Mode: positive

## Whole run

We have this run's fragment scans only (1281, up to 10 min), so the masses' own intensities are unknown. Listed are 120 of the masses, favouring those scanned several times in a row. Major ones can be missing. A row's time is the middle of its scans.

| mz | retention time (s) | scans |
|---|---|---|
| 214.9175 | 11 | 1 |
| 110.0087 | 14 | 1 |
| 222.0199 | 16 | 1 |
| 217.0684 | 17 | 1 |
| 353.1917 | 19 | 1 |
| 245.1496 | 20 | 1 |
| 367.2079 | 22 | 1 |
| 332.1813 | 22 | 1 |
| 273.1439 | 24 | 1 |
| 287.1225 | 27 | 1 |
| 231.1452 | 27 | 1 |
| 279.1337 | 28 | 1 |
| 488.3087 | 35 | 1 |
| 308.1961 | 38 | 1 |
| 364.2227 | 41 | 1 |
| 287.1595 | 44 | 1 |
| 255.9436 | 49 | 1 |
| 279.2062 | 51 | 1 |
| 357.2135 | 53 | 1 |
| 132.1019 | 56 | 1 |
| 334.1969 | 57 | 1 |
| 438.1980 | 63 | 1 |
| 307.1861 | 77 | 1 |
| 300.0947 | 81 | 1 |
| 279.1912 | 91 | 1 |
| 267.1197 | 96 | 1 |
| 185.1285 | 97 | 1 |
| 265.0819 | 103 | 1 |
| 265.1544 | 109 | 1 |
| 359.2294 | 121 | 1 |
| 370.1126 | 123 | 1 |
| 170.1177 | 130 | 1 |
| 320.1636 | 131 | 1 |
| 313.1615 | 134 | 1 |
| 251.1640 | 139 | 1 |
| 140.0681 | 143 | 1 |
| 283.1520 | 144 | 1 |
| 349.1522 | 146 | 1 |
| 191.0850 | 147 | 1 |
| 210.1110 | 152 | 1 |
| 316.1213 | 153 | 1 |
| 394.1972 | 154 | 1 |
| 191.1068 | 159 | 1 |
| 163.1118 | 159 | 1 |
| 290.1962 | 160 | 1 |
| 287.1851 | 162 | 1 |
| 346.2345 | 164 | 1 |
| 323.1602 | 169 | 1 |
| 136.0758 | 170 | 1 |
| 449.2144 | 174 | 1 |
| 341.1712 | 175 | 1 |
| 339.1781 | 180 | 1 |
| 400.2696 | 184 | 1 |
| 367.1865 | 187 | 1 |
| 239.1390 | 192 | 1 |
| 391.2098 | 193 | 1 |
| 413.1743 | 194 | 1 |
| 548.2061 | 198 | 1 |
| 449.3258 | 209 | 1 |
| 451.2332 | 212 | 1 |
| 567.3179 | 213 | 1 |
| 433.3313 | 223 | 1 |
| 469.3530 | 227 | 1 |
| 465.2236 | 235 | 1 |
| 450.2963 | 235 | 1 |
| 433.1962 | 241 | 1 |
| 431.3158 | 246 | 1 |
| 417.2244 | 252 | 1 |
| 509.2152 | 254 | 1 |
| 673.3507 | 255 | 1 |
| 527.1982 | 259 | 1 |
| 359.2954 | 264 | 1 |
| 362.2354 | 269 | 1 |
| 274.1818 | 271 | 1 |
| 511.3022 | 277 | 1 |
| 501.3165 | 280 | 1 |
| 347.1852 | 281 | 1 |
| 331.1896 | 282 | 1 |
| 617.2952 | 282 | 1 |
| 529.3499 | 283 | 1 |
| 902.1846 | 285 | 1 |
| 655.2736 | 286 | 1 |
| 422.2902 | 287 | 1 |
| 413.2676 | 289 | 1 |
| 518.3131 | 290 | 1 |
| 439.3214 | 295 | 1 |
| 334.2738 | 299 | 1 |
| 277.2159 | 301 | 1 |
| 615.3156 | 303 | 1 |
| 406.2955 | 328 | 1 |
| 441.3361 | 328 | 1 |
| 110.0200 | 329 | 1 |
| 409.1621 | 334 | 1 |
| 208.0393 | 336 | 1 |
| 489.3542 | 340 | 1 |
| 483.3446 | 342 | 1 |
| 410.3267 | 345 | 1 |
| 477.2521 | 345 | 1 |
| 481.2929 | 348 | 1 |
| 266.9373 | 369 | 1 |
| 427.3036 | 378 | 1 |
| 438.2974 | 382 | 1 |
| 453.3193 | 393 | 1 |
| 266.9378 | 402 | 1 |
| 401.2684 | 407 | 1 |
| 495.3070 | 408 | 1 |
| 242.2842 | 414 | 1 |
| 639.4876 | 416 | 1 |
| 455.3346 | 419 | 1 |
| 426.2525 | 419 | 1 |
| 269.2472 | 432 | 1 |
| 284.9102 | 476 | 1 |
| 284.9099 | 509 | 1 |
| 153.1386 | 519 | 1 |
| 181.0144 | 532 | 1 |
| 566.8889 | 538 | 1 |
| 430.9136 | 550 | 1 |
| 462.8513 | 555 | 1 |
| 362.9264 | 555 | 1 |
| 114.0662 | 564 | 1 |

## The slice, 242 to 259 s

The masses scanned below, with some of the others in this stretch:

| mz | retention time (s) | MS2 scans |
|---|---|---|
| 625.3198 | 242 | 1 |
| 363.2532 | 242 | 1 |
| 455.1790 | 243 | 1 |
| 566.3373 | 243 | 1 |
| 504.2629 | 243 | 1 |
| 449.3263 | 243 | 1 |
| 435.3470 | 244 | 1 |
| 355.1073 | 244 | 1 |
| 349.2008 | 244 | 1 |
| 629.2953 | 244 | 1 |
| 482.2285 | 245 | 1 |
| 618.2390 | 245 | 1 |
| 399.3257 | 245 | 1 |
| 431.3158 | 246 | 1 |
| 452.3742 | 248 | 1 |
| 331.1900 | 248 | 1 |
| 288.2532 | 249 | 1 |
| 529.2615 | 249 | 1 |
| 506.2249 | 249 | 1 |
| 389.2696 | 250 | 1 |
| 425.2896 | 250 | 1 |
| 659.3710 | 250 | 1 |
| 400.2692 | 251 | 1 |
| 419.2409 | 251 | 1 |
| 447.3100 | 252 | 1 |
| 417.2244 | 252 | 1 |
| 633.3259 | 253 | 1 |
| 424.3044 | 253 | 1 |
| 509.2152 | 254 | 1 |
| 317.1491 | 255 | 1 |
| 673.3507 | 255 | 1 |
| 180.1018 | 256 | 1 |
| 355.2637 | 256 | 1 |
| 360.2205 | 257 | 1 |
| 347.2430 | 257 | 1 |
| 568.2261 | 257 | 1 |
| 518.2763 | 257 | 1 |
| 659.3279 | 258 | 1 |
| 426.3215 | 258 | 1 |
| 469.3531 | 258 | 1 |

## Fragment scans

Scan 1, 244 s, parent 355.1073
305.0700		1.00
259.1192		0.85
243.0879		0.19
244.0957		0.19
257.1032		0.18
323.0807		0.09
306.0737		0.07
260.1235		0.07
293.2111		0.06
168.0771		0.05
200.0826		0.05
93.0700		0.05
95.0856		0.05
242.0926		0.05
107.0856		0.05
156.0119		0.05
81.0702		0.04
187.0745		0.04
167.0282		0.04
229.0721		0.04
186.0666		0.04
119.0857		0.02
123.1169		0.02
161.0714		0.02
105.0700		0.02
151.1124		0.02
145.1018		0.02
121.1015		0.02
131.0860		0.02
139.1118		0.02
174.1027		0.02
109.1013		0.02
Likely formula C14H18N4O5S ([M+H]+, ion C14H19N4O5S+). Confidence 0.83.
Peak formulas, by exact mass:
m/z 323.0807 C13H15N4O4S+ loss of CH4O
m/z 305.0700 C13H13N4O3S+
m/z 259.1192 C13H15N4O2+ loss of CH4O3S
m/z 257.1032 C13H13N4O2+
m/z 244.0957 C12H12N4O2+•
m/z 243.0879 C12H11N4O2+
m/z 242.0926 C13H12N3O2+
m/z 229.0721 C11H9N4O2+
m/z 200.0826 C11H10N3O+
m/z 186.0666 C10H8N3O+
m/z 168.0771 C7H10N3O2+
m/z 167.0282 C7H7N2OS+
m/z 156.0119 C6H6NO2S+
m/z 107.0856 C8H11+
m/z 95.0856 C7H11+
m/z 93.0700 C7H9+
m/z 81.0702 C6H9+

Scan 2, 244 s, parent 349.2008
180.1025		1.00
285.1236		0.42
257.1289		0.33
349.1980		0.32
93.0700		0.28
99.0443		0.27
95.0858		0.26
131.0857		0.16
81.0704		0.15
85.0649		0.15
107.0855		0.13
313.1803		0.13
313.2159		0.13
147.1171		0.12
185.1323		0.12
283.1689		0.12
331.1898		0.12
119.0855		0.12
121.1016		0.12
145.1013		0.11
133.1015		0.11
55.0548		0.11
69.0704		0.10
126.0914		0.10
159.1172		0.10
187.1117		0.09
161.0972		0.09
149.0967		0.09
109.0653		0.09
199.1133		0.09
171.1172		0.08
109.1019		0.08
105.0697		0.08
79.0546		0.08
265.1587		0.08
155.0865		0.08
Likely formula C20H28O5 ([M+H]+, ion C20H29O5+). Confidence 0.83.
Peak formulas, by exact mass:
m/z 349.1980 C20H29O5+ (precursor)
m/z 331.1898 C20H27O4+ loss of H2O
m/z 313.1803 C20H25O3+ loss of 2 H2O
m/z 283.1689 C19H23O2+
m/z 265.1587 C19H21O+
m/z 187.1117 C13H15O+
m/z 185.1323 C14H17+
m/z 171.1172 C13H15+
m/z 161.0972 C11H13O+
m/z 159.1172 C12H15+
m/z 155.0865 C12H11+
m/z 149.0967 C10H13O+
m/z 147.1171 C11H15+
m/z 145.1013 C11H13+
m/z 133.1015 C10H13+
m/z 131.0857 C10H11+
m/z 121.1016 C9H13+
m/z 119.0855 C9H11+
m/z 109.1019 C8H13+
m/z 109.0653 C7H9O+
m/z 107.0855 C8H11+
m/z 105.0697 C8H9+
m/z 99.0443 C5H7O2+
m/z 95.0858 C7H11+
m/z 93.0700 C7H9+
m/z 85.0649 C5H9O+
m/z 81.0704 C6H9+
m/z 79.0546 C6H7+
m/z 69.0704 C5H9+
m/z 55.0548 C4H7+

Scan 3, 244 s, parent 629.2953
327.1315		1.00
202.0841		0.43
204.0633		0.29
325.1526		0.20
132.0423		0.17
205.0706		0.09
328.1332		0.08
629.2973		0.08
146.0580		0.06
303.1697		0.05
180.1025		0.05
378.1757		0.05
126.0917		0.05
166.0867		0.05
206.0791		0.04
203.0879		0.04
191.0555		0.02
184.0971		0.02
Likely formula C33H42N4O7 ([M+Na]+, ion C33H42N4NaO7+). Confidence 0.72. Class: Tetrapyrroles and derivatives.
Peak formulas, by exact mass:
m/z 629.2973 C33H42N4NaO7+ (precursor)
m/z 327.1315 C16H20N2NaO4+
m/z 325.1526 C17H22N2NaO3+
m/z 303.1697 C17H23N2O3+
m/z 206.0791 C9H13NNaO3+
m/z 204.0633 C9H11NNaO3+
m/z 202.0841 C10H13NNaO2+
m/z 180.1025 C10H14NO2+
m/z 166.0867 C9H12NO2+
m/z 146.0580 C7H9NNaO+
m/z 132.0423 C6H7NNaO+
m/z 126.0917 C7H12NO+

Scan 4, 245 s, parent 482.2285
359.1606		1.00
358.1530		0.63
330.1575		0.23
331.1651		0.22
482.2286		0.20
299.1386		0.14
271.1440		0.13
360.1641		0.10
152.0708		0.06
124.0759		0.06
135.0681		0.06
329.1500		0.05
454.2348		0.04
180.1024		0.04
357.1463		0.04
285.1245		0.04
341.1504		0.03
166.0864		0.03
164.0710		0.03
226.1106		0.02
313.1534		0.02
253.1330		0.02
Likely formula C26H31N3O6 ([M+H]+, ion C26H32N3O6+). Confidence 0.79. Class: Tetrapyrroles and derivatives.
Peak formulas, by exact mass:
m/z 482.2286 C26H32N3O6+ (precursor)
m/z 454.2348 C25H32N3O5+ loss of CO
m/z 359.1606 C19H23N2O5+
m/z 358.1530 C19H22N2O5+•
m/z 331.1651 C18H23N2O4+
m/z 330.1575 C18H22N2O4+•
m/z 329.1500 C18H21N2O4+
m/z 299.1386 C17H19N2O3+
m/z 271.1440 C16H19N2O2+
m/z 152.0708 C8H10NO2+
m/z 124.0759 C7H10NO+

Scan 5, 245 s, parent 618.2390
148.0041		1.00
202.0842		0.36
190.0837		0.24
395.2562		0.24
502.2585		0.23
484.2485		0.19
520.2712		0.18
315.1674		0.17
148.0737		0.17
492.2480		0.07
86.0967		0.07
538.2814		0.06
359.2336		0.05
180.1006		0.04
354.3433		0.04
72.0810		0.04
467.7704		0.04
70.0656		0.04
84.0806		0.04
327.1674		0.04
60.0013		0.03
Tentatively 3-Sulfocholyltaurine, CC(CCC(=O)NCCS(=O)(=O)O)C1CCC2C3C(O)CC4CC(OS(=O)(=O)O)CCC4(C)C3CC(O)C12C or a related isomer (C26H45NO10S2, [M+Na]+). Confidence 0.51. Class: Steroids and steroid derivatives.
Peak formulas, by exact mass:
m/z 538.2814 C26H45NNaO7S+ loss of SO3
m/z 520.2712 C26H43NNaO6S+ loss of H2O4S
m/z 202.0842 C10H13NNaO2+
m/z 190.0837 C9H13NNaO2+
m/z 148.0737 C7H11NNaO+
m/z 148.0041 C2H7NNaO3S+
m/z 86.0967 C5H12N+
Ranked candidates for C26H45NO10S2 [M+Na]+:
3-Sulfocholyltaurine, CC(CCC(=O)NCCS(=O)(=O)O)C1CCC2C3C(O)CC4CC(OS(=O)(=O)O)CCC4(C)C3CC(O)C12C, p=0.13
CC(CCC(=O)NCCS(=O)(=O)O)C1CCC2C3C(OS(=O)(=O)O)CC4CC(O)CCC4(C)C3CC(O)C12C, p=0.09
CC(CCC(=O)NCCS(=O)(=O)O)C1CCC2C3C(OS(=O)(=O)O)C(O)C4CC(O)CCC4(C)C3CCC12C, p=0.07
something else, p=0.71

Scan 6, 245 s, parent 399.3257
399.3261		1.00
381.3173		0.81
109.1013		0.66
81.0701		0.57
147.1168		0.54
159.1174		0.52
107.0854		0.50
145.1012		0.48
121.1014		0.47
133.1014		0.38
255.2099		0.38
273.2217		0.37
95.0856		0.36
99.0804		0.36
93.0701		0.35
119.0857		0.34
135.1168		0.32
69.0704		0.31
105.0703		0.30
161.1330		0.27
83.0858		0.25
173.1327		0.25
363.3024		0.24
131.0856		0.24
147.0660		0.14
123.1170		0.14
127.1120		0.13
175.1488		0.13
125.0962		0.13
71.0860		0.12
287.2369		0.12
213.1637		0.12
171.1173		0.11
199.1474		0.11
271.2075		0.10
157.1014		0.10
The ion is C27H43O2+. Confidence 1.00. Class: Steroids and steroid derivatives.
Peak formulas, by exact mass:
m/z 399.3261 C27H43O2+ (precursor)
m/z 287.2369 C20H31O+
m/z 273.2217 C19H29O+
m/z 255.2099 C19H27+
m/z 213.1637 C16H21+
m/z 199.1474 C15H19+
m/z 175.1488 C13H19+
m/z 173.1327 C13H17+
m/z 171.1173 C13H15+
m/z 161.1330 C12H17+
m/z 159.1174 C12H15+
m/z 157.1014 C12H13+
m/z 147.1168 C11H15+
m/z 145.1012 C11H13+
m/z 135.1168 C10H15+
m/z 133.1014 C10H13+
m/z 131.0856 C10H11+
m/z 127.1120 C8H15O+
m/z 125.0962 C8H13O+
m/z 123.1170 C9H15+
m/z 121.1014 C9H13+
m/z 119.0857 C9H11+
m/z 109.1013 C8H13+
m/z 107.0854 C8H11+
m/z 105.0703 C8H9+
m/z 99.0804 C6H11O+
m/z 95.0856 C7H11+
m/z 93.0701 C7H9+
m/z 83.0858 C6H11+
m/z 81.0701 C6H9+
m/z 71.0860 C5H11+
m/z 69.0704 C5H9+

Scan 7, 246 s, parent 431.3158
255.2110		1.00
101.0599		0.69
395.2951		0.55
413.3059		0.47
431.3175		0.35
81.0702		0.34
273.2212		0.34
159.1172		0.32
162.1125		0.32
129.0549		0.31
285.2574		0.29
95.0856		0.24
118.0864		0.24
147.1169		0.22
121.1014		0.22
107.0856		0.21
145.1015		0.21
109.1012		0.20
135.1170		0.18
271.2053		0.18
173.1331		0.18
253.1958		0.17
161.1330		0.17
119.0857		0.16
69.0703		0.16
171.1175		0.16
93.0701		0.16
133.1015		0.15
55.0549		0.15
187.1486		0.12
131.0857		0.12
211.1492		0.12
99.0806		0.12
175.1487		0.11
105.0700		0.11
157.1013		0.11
The ion is C27H43O4+. Confidence 0.99.
Peak formulas, by exact mass:
m/z 431.3175 C27H43O4+ (precursor)
m/z 413.3059 C27H41O3+ loss of H2O
m/z 395.2951 C27H39O2+ loss of 2 H2O
m/z 285.2574 C21H33+
m/z 273.2212 C19H29O+
m/z 271.2053 C19H27O+
m/z 255.2110 C19H27+
m/z 253.1958 C19H25+
m/z 211.1492 C16H19+
m/z 187.1486 C14H19+
m/z 175.1487 C13H19+
m/z 173.1331 C13H17+
m/z 171.1175 C13H15+
m/z 161.1330 C12H17+
m/z 159.1172 C12H15+
m/z 157.1013 C12H13+
m/z 147.1169 C11H15+
m/z 145.1015 C11H13+
m/z 135.1170 C10H15+
m/z 133.1015 C10H13+
m/z 131.0857 C10H11+
m/z 129.0549 C6H9O3+
m/z 121.1014 C9H13+
m/z 119.0857 C9H11+
m/z 109.1012 C8H13+
m/z 107.0856 C8H11+
m/z 105.0700 C8H9+
m/z 101.0599 C5H9O2+
m/z 99.0806 C6H11O+
m/z 95.0856 C7H11+
m/z 93.0701 C7H9+
m/z 81.0702 C6H9+
m/z 69.0703 C5H9+
m/z 55.0549 C4H7+

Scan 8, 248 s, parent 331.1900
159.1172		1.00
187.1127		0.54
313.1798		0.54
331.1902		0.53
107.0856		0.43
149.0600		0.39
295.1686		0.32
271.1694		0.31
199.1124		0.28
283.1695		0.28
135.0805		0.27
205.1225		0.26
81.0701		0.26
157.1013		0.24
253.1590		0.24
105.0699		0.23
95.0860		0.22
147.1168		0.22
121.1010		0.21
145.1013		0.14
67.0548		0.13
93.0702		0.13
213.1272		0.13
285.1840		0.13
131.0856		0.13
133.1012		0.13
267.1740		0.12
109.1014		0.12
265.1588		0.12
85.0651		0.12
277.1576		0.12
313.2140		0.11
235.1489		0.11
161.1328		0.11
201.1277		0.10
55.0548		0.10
Appears at about the same time as scan 2, and the two masses fit one molecule, C20H28O5, as [M+H]+ there and [M+H-H2O]+ here. The ion is then C20H27O4+.
Peak formulas, by exact mass:
m/z 331.1902 C20H27O4+ (precursor)
m/z 313.1798 C20H25O3+ loss of H2O
m/z 295.1686 C20H23O2+ loss of 2 H2O
m/z 285.1840 C19H25O2+ loss of CH2O2
m/z 283.1695 C19H23O2+ loss of CH4O2
m/z 271.1694 C18H23O2+ loss of C2H4O2
m/z 267.1740 C19H23O+ loss of CH2O2 + H2O
m/z 265.1588 C19H21O+
m/z 253.1590 C18H21O+ loss of C2H6O3
m/z 235.1489 C18H19+
m/z 213.1272 C15H17O+
m/z 205.1225 C13H17O2+
m/z 201.1277 C14H17O+
m/z 199.1124 C14H15O+
m/z 187.1127 C13H15O+
m/z 161.1328 C12H17+
m/z 159.1172 C12H15+
m/z 157.1013 C12H13+
m/z 149.0600 C9H9O2+
m/z 147.1168 C11H15+
m/z 145.1013 C11H13+
m/z 135.0805 C9H11O+
m/z 133.1012 C10H13+
m/z 131.0856 C10H11+
m/z 121.1010 C9H13+
m/z 109.1014 C8H13+
m/z 107.0856 C8H11+
m/z 105.0699 C8H9+
m/z 95.0860 C7H11+
m/z 93.0702 C7H9+
m/z 85.0651 C5H9O+
m/z 81.0701 C6H9+
m/z 67.0548 C5H7+
m/z 55.0548 C4H7+
Ranked candidates:
4-oxo-16-hydroxyretinoic acid, CC(C=CC1=C(C)C(=O)CCC1(C)CO)=CC=CC(C)=CC(=O)O as [M+H]+, p=0.05
CC1(CO)C(O)C(=O)CC2(C)C3CCc4cocc4C3(CO)CCC12 as [M+H-H2O]+, p=0.05
something else, p=0.90

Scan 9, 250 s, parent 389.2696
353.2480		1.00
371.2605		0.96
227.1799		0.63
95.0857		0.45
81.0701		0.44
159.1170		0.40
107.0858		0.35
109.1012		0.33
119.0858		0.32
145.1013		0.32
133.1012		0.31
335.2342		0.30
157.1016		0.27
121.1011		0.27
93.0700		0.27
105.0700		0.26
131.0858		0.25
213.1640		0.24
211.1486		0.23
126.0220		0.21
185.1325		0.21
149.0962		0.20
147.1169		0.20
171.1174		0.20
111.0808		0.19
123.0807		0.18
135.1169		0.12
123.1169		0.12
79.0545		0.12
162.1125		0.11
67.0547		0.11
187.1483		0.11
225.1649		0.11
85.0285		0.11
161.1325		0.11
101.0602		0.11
The ion is C24H37O4+. Confidence 1.00.
Peak formulas, by exact mass:
m/z 353.2480 C24H33O2+ loss of 2 H2O
m/z 227.1799 C17H23+
m/z 225.1649 C17H21+
m/z 213.1640 C16H21+
m/z 211.1486 C16H19+
m/z 187.1483 C14H19+
m/z 185.1325 C14H17+
m/z 171.1174 C13H15+
m/z 161.1325 C12H17+
m/z 159.1170 C12H15+
m/z 157.1016 C12H13+
m/z 149.0962 C10H13O+
m/z 147.1169 C11H15+
m/z 145.1013 C11H13+
m/z 135.1169 C10H15+
m/z 133.1012 C10H13+
m/z 131.0858 C10H11+
m/z 123.1169 C9H15+
m/z 123.0807 C8H11O+
m/z 121.1011 C9H13+
m/z 119.0858 C9H11+
m/z 111.0808 C7H11O+
m/z 109.1012 C8H13+
m/z 107.0858 C8H11+
m/z 105.0700 C8H9+
m/z 101.0602 C5H9O2+
m/z 95.0857 C7H11+
m/z 93.0700 C7H9+
m/z 85.0285 C4H5O2+
m/z 81.0701 C6H9+
m/z 79.0545 C6H7+
m/z 67.0547 C5H7+

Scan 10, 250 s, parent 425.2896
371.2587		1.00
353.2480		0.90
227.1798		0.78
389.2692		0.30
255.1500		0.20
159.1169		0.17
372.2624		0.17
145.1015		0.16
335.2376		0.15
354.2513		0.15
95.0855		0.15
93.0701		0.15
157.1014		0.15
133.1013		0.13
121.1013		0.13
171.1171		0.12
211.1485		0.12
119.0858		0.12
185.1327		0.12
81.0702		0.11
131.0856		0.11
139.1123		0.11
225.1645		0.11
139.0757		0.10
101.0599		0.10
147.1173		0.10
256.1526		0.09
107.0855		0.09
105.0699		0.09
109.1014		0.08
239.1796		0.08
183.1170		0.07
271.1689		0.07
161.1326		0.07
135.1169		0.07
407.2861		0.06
The ion is C24H41O6+. Confidence 1.00. Class: Steroids and steroid derivatives.
Peak formulas, by exact mass:
m/z 389.2692 C24H37O4+ loss of 2 H2O
m/z 371.2587 C24H35O3+ loss of 3 H2O
m/z 353.2480 C24H33O2+
m/z 335.2376 C24H31O+
m/z 227.1798 C17H23+
m/z 225.1645 C17H21+
m/z 211.1485 C16H19+
m/z 185.1327 C14H17+
m/z 183.1170 C14H15+
m/z 171.1171 C13H15+
m/z 161.1326 C12H17+
m/z 159.1169 C12H15+
m/z 157.1014 C12H13+
m/z 147.1173 C11H15+
m/z 145.1015 C11H13+
m/z 139.1123 C9H15O+
m/z 139.0757 C8H11O2+
m/z 135.1169 C10H15+
m/z 133.1013 C10H13+
m/z 131.0856 C10H11+
m/z 121.1013 C9H13+
m/z 119.0858 C9H11+
m/z 109.1014 C8H13+
m/z 107.0855 C8H11+
m/z 105.0699 C8H9+
m/z 101.0599 C5H9O2+
m/z 95.0855 C7H11+
m/z 93.0701 C7H9+
m/z 81.0702 C6H9+

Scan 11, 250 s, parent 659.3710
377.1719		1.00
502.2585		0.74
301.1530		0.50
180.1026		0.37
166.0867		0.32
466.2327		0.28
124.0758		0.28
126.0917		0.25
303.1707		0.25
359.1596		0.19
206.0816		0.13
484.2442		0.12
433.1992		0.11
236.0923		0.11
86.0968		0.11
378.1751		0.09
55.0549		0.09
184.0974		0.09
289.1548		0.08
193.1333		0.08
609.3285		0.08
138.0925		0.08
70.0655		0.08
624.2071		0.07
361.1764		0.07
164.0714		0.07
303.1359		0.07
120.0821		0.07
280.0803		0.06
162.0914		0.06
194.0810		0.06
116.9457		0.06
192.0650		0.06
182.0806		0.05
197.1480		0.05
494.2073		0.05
Low-mass fragments fit 166.0867 C9H12NO2+, 126.0917 C7H12NO+, 124.0758 C7H10NO+, 86.0968 C5H12N+, 70.0655 C4H8N+, 55.0549 C4H7+.

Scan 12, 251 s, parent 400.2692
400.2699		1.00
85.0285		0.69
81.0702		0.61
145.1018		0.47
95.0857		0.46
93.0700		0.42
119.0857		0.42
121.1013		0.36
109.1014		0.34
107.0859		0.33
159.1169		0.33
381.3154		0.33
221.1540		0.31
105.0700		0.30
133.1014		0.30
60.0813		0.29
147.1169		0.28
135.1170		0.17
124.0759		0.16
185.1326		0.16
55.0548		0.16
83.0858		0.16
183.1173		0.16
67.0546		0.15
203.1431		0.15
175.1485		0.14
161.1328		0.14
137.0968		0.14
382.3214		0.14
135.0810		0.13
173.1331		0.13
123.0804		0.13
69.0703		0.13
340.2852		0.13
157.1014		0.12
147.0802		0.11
Fragments are those of a acylcarnitine. Mass fits CAR 14:2;O2, C21H37NO6, as [M+H]+.
Peak formulas, by exact mass:
m/z 400.2699 C21H38NO6+ (precursor)
m/z 221.1540 C14H21O2+
m/z 203.1431 C14H19O+
m/z 185.1326 C14H17+
m/z 183.1173 C14H15+
m/z 175.1485 C13H19+
m/z 173.1331 C13H17+
m/z 161.1328 C12H17+
m/z 159.1169 C12H15+
m/z 157.1014 C12H13+
m/z 147.1169 C11H15+
m/z 147.0802 C10H11O+
m/z 145.1018 C11H13+
m/z 137.0968 C9H13O+
m/z 135.1170 C10H15+
m/z 135.0810 C9H11O+
m/z 133.1014 C10H13+
m/z 124.0759 C7H10NO+
m/z 123.0804 C8H11O+
m/z 121.1013 C9H13+
m/z 119.0857 C9H11+
m/z 109.1014 C8H13+
m/z 107.0859 C8H11+
m/z 105.0700 C8H9+
m/z 95.0857 C7H11+
m/z 93.0700 C7H9+
m/z 85.0285 C4H5O2+
m/z 83.0858 C6H11+
m/z 81.0702 C6H9+
m/z 69.0703 C5H9+
m/z 67.0546 C5H7+
m/z 60.0813 C3H10N+
m/z 55.0548 C4H7+

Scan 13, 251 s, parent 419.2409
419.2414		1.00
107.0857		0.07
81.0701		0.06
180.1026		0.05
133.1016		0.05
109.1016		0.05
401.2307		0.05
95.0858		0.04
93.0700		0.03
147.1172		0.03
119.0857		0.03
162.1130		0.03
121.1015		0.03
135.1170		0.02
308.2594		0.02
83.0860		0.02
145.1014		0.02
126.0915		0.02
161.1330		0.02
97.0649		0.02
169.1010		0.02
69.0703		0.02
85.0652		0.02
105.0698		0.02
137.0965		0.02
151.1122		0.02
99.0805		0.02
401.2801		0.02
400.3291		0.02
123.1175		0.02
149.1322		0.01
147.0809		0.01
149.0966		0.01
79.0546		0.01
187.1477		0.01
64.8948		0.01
Likely formula C22H36O6 ([M+Na]+, ion C22H36NaO6+). Confidence 0.92.
Peak formulas, by exact mass:
m/z 419.2414 C22H36NaO6+ (precursor)
m/z 401.2307 C22H34NaO5+ loss of H2O
m/z 187.1477 C14H19+
m/z 169.1010 C13H13+
m/z 161.1330 C12H17+
m/z 151.1122 C10H15O+
m/z 149.1322 C11H17+
m/z 149.0966 C10H13O+
m/z 147.1172 C11H15+
m/z 147.0809 C10H11O+
m/z 145.1014 C11H13+
m/z 137.0965 C9H13O+
m/z 135.1170 C10H15+
m/z 133.1016 C10H13+
m/z 123.1175 C9H15+
m/z 121.1015 C9H13+
m/z 119.0857 C9H11+
m/z 109.1016 C8H13+
m/z 107.0857 C8H11+
m/z 105.0698 C8H9+
m/z 99.0805 C6H11O+
m/z 97.0649 C6H9O+
m/z 95.0858 C7H11+
m/z 93.0700 C7H9+
m/z 85.0652 C5H9O+
m/z 83.0860 C6H11+
m/z 81.0701 C6H9+
m/z 79.0546 C6H7+
m/z 69.0703 C5H9+

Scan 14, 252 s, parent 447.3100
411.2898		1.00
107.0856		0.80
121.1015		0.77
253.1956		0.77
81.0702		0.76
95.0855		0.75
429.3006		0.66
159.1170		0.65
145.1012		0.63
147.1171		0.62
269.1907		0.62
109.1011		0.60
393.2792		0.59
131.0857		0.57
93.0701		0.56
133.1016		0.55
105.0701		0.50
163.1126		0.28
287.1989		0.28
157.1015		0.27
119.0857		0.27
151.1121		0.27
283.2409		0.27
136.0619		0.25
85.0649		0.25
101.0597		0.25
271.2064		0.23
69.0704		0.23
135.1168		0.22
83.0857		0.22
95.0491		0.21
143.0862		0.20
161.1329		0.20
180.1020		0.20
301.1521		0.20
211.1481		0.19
The ion is C27H43O5+. Confidence 1.00. Class: Steroids and steroid derivatives.
Peak formulas, by exact mass:
m/z 429.3006 C27H41O4+ loss of H2O
m/z 411.2898 C27H39O3+ loss of 2 H2O
m/z 393.2792 C27H37O2+ loss of 3 H2O
m/z 271.2064 C19H27O+
m/z 269.1907 C19H25O+
m/z 253.1956 C19H25+
m/z 211.1481 C16H19+
m/z 163.1126 C11H15O+
m/z 161.1329 C12H17+
m/z 159.1170 C12H15+
m/z 157.1015 C12H13+
m/z 151.1121 C10H15O+
m/z 147.1171 C11H15+
m/z 145.1012 C11H13+
m/z 143.0862 C11H11+
m/z 135.1168 C10H15+
m/z 133.1016 C10H13+
m/z 131.0857 C10H11+
m/z 121.1015 C9H13+
m/z 119.0857 C9H11+
m/z 109.1011 C8H13+
m/z 107.0856 C8H11+
m/z 105.0701 C8H9+
m/z 101.0597 C5H9O2+
m/z 95.0855 C7H11+
m/z 95.0491 C6H7O+
m/z 93.0701 C7H9+
m/z 85.0649 C5H9O+
m/z 83.0857 C6H11+
m/z 81.0702 C6H9+
m/z 69.0704 C5H9+

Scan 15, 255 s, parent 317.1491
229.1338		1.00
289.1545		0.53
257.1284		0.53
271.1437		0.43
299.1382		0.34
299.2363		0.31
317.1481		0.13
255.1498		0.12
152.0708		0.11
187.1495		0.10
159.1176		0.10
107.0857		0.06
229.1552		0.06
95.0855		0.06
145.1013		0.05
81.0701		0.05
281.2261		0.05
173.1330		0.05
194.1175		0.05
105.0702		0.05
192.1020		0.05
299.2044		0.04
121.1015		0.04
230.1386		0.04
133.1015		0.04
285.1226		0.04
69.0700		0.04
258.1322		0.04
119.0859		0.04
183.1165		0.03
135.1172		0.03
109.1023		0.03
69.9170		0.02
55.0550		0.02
Likely formula C17H20N2O4 ([M+H]+, ion C17H21N2O4+). Confidence 0.82. Class: Tetrapyrroles and derivatives.
Peak formulas, by exact mass:
m/z 317.1481 C17H21N2O4+ (precursor)
m/z 299.1382 C17H19N2O3+ loss of H2O
m/z 289.1545 C16H21N2O3+ loss of CO
m/z 271.1437 C16H19N2O2+ loss of CH2O2
m/z 257.1284 C15H17N2O2+ loss of C2H4O2
m/z 255.1498 C16H19N2O+ loss of CH2O3
m/z 229.1338 C14H17N2O+ loss of C3H4O3
m/z 194.1175 C11H16NO2+
m/z 192.1020 C11H14NO2+
m/z 173.1330 C13H17+
m/z 159.1176 C12H15+
m/z 152.0708 C8H10NO2+
m/z 145.1013 C11H13+
m/z 107.0857 C8H11+
m/z 105.0702 C8H9+
m/z 95.0855 C7H11+
m/z 81.0701 C6H9+
Ranked candidates for C17H20N2O4 [M+H]+:
CCC1=C(C)C(=O)NC1=Cc1[nH]c(C=O)c(CCC(=O)O)c1C (in silico), p=0.11
CCC1=C(C)C(=Cc2[nH]c(C=O)c(CCC(=O)O)c2C)NC1=O (in silico), p=0.05
something else, p=0.84

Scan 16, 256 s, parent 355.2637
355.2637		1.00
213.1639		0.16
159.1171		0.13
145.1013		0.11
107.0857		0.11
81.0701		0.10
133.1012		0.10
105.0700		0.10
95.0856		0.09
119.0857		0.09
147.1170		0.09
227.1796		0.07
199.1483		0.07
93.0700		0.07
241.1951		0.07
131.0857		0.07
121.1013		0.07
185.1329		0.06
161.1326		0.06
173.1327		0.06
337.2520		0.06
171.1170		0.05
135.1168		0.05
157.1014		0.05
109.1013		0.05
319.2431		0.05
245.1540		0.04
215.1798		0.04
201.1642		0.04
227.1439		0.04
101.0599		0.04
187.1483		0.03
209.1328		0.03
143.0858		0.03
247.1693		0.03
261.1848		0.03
The ion is C24H35O2+. Confidence 1.00. Class: Steroids and steroid derivatives.
Peak formulas, by exact mass:
m/z 355.2637 C24H35O2+ (precursor)
m/z 337.2520 C24H33O+ loss of H2O
m/z 319.2431 C24H31+ loss of 2 H2O
m/z 261.1848 C17H25O2+ loss of C7H10
m/z 247.1693 C16H23O2+
m/z 245.1540 C16H21O2+
m/z 241.1951 C18H25+
m/z 227.1796 C17H23+
m/z 227.1439 C16H19O+
m/z 215.1798 C16H23+
m/z 213.1639 C16H21+
m/z 209.1328 C16H17+
m/z 201.1642 C15H21+
m/z 199.1483 C15H19+
m/z 187.1483 C14H19+
m/z 185.1329 C14H17+
m/z 173.1327 C13H17+
m/z 171.1170 C13H15+
m/z 161.1326 C12H17+
m/z 159.1171 C12H15+
m/z 157.1014 C12H13+
m/z 147.1170 C11H15+
m/z 145.1013 C11H13+
m/z 143.0858 C11H11+
m/z 135.1168 C10H15+
m/z 133.1012 C10H13+
m/z 131.0857 C10H11+
m/z 121.1013 C9H13+
m/z 119.0857 C9H11+
m/z 109.1013 C8H13+
m/z 107.0857 C8H11+
m/z 105.0700 C8H9+
m/z 101.0599 C5H9O2+
m/z 95.0856 C7H11+
m/z 93.0700 C7H9+
m/z 81.0701 C6H9+

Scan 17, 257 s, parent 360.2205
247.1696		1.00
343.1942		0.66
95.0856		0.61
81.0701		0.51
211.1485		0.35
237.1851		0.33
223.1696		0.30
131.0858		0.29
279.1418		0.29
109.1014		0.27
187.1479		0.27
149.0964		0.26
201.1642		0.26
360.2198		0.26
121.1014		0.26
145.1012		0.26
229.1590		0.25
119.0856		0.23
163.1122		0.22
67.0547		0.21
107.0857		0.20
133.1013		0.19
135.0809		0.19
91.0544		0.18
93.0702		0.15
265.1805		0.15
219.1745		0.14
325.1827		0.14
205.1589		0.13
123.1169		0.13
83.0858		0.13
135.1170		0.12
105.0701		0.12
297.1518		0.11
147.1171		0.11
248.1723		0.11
Tentative composition C18H34NO4S+. Confidence 0.76.
Peak formulas, by exact mass:
m/z 360.2198 C18H34NO4S+ (precursor)
m/z 343.1942 C18H31O4S+ loss of NH3
m/z 325.1827 C18H29O3S+ loss of H2O + NH3
m/z 297.1518 C16H25O3S+
m/z 279.1418 C16H23O2S+
m/z 265.1805 C16H25O3+
m/z 247.1696 C16H23O2+
m/z 237.1851 C15H25O2+
m/z 229.1590 C16H21O+
m/z 223.1696 C14H23O2+
m/z 219.1745 C15H23O+
m/z 211.1485 C16H19+
m/z 205.1589 C14H21O+
m/z 201.1642 C15H21+
m/z 187.1479 C14H19+
m/z 163.1122 C11H15O+
m/z 149.0964 C10H13O+
m/z 147.1171 C11H15+
m/z 145.1012 C11H13+
m/z 135.1170 C10H15+
m/z 135.0809 C9H11O+
m/z 133.1013 C10H13+
m/z 131.0858 C10H11+
m/z 123.1169 C9H15+
m/z 121.1014 C9H13+
m/z 119.0856 C9H11+
m/z 109.1014 C8H13+
m/z 107.0857 C8H11+
m/z 105.0701 C8H9+
m/z 95.0856 C7H11+
m/z 93.0702 C7H9+
m/z 91.0544 C7H7+
m/z 83.0858 C6H11+
m/z 81.0701 C6H9+
m/z 67.0547 C5H7+

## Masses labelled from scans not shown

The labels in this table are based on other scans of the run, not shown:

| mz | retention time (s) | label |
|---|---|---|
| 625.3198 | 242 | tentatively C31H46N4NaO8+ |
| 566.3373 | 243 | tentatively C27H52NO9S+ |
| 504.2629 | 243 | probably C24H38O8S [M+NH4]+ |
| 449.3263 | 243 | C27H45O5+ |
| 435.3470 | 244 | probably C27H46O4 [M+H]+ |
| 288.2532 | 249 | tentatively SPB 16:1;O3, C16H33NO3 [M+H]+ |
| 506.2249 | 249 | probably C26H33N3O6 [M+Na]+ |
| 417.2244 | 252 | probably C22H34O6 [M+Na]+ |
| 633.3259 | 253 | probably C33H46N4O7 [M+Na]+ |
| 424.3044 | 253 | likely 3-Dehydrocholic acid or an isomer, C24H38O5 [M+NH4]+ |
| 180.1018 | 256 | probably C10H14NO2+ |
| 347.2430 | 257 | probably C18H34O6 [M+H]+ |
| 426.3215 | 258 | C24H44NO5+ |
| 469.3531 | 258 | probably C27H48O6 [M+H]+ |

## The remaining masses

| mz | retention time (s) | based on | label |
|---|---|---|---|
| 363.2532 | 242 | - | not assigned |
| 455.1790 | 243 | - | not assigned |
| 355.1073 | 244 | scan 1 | probably C14H18N4O5S [M+H]+ |
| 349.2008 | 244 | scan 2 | probably C20H28O5 [M+H]+ |
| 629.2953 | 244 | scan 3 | probably C33H42N4O7 [M+Na]+ |
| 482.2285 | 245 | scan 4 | probably C26H31N3O6 [M+H]+ |
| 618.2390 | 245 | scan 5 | tentatively 3-Sulfocholyltaurine or an isomer, C26H45NO10S2 [M+Na]+ |
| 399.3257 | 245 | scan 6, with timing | probably [M+H-2H2O]+ of the molecule that gives 435.3470 (C27H46O4) |
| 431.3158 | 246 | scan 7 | C27H43O4+ |
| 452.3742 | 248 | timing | probably [M+NH4]+ of the molecule that gives 435.3470 (C27H46O4) |
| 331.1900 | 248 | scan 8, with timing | probably [M+H-H2O]+ of the molecule that gives 349.2008 (C20H28O5) |
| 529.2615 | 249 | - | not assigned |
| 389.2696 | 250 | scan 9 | C24H37O4+ |
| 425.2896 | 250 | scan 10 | C24H41O6+ |
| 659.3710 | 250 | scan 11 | not assigned |
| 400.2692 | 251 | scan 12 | CAR 14:2;O2, C21H37NO6 [M+H]+ |
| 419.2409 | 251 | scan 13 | probably C22H36O6 [M+Na]+ |
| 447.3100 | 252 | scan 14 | C27H43O5+ |
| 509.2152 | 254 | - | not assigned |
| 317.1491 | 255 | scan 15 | probably C17H20N2O4 [M+H]+ |
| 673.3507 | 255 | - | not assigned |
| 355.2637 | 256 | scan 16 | C24H35O2+ |
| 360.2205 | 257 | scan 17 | tentatively C18H34NO4S+ |
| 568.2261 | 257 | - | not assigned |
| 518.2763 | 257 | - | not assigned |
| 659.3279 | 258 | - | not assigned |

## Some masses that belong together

- At 244 s, 3 masses probably come from one molecule, C27H46O4: 435.3470 [M+H]+, 452.3742 [M+NH4]+ and 399.3257 [M+H-2H2O]+.
- At 244 s, 2 masses probably come from one molecule, C20H28O5: 349.2008 [M+H]+ and 331.1900 [M+H-H2O]+.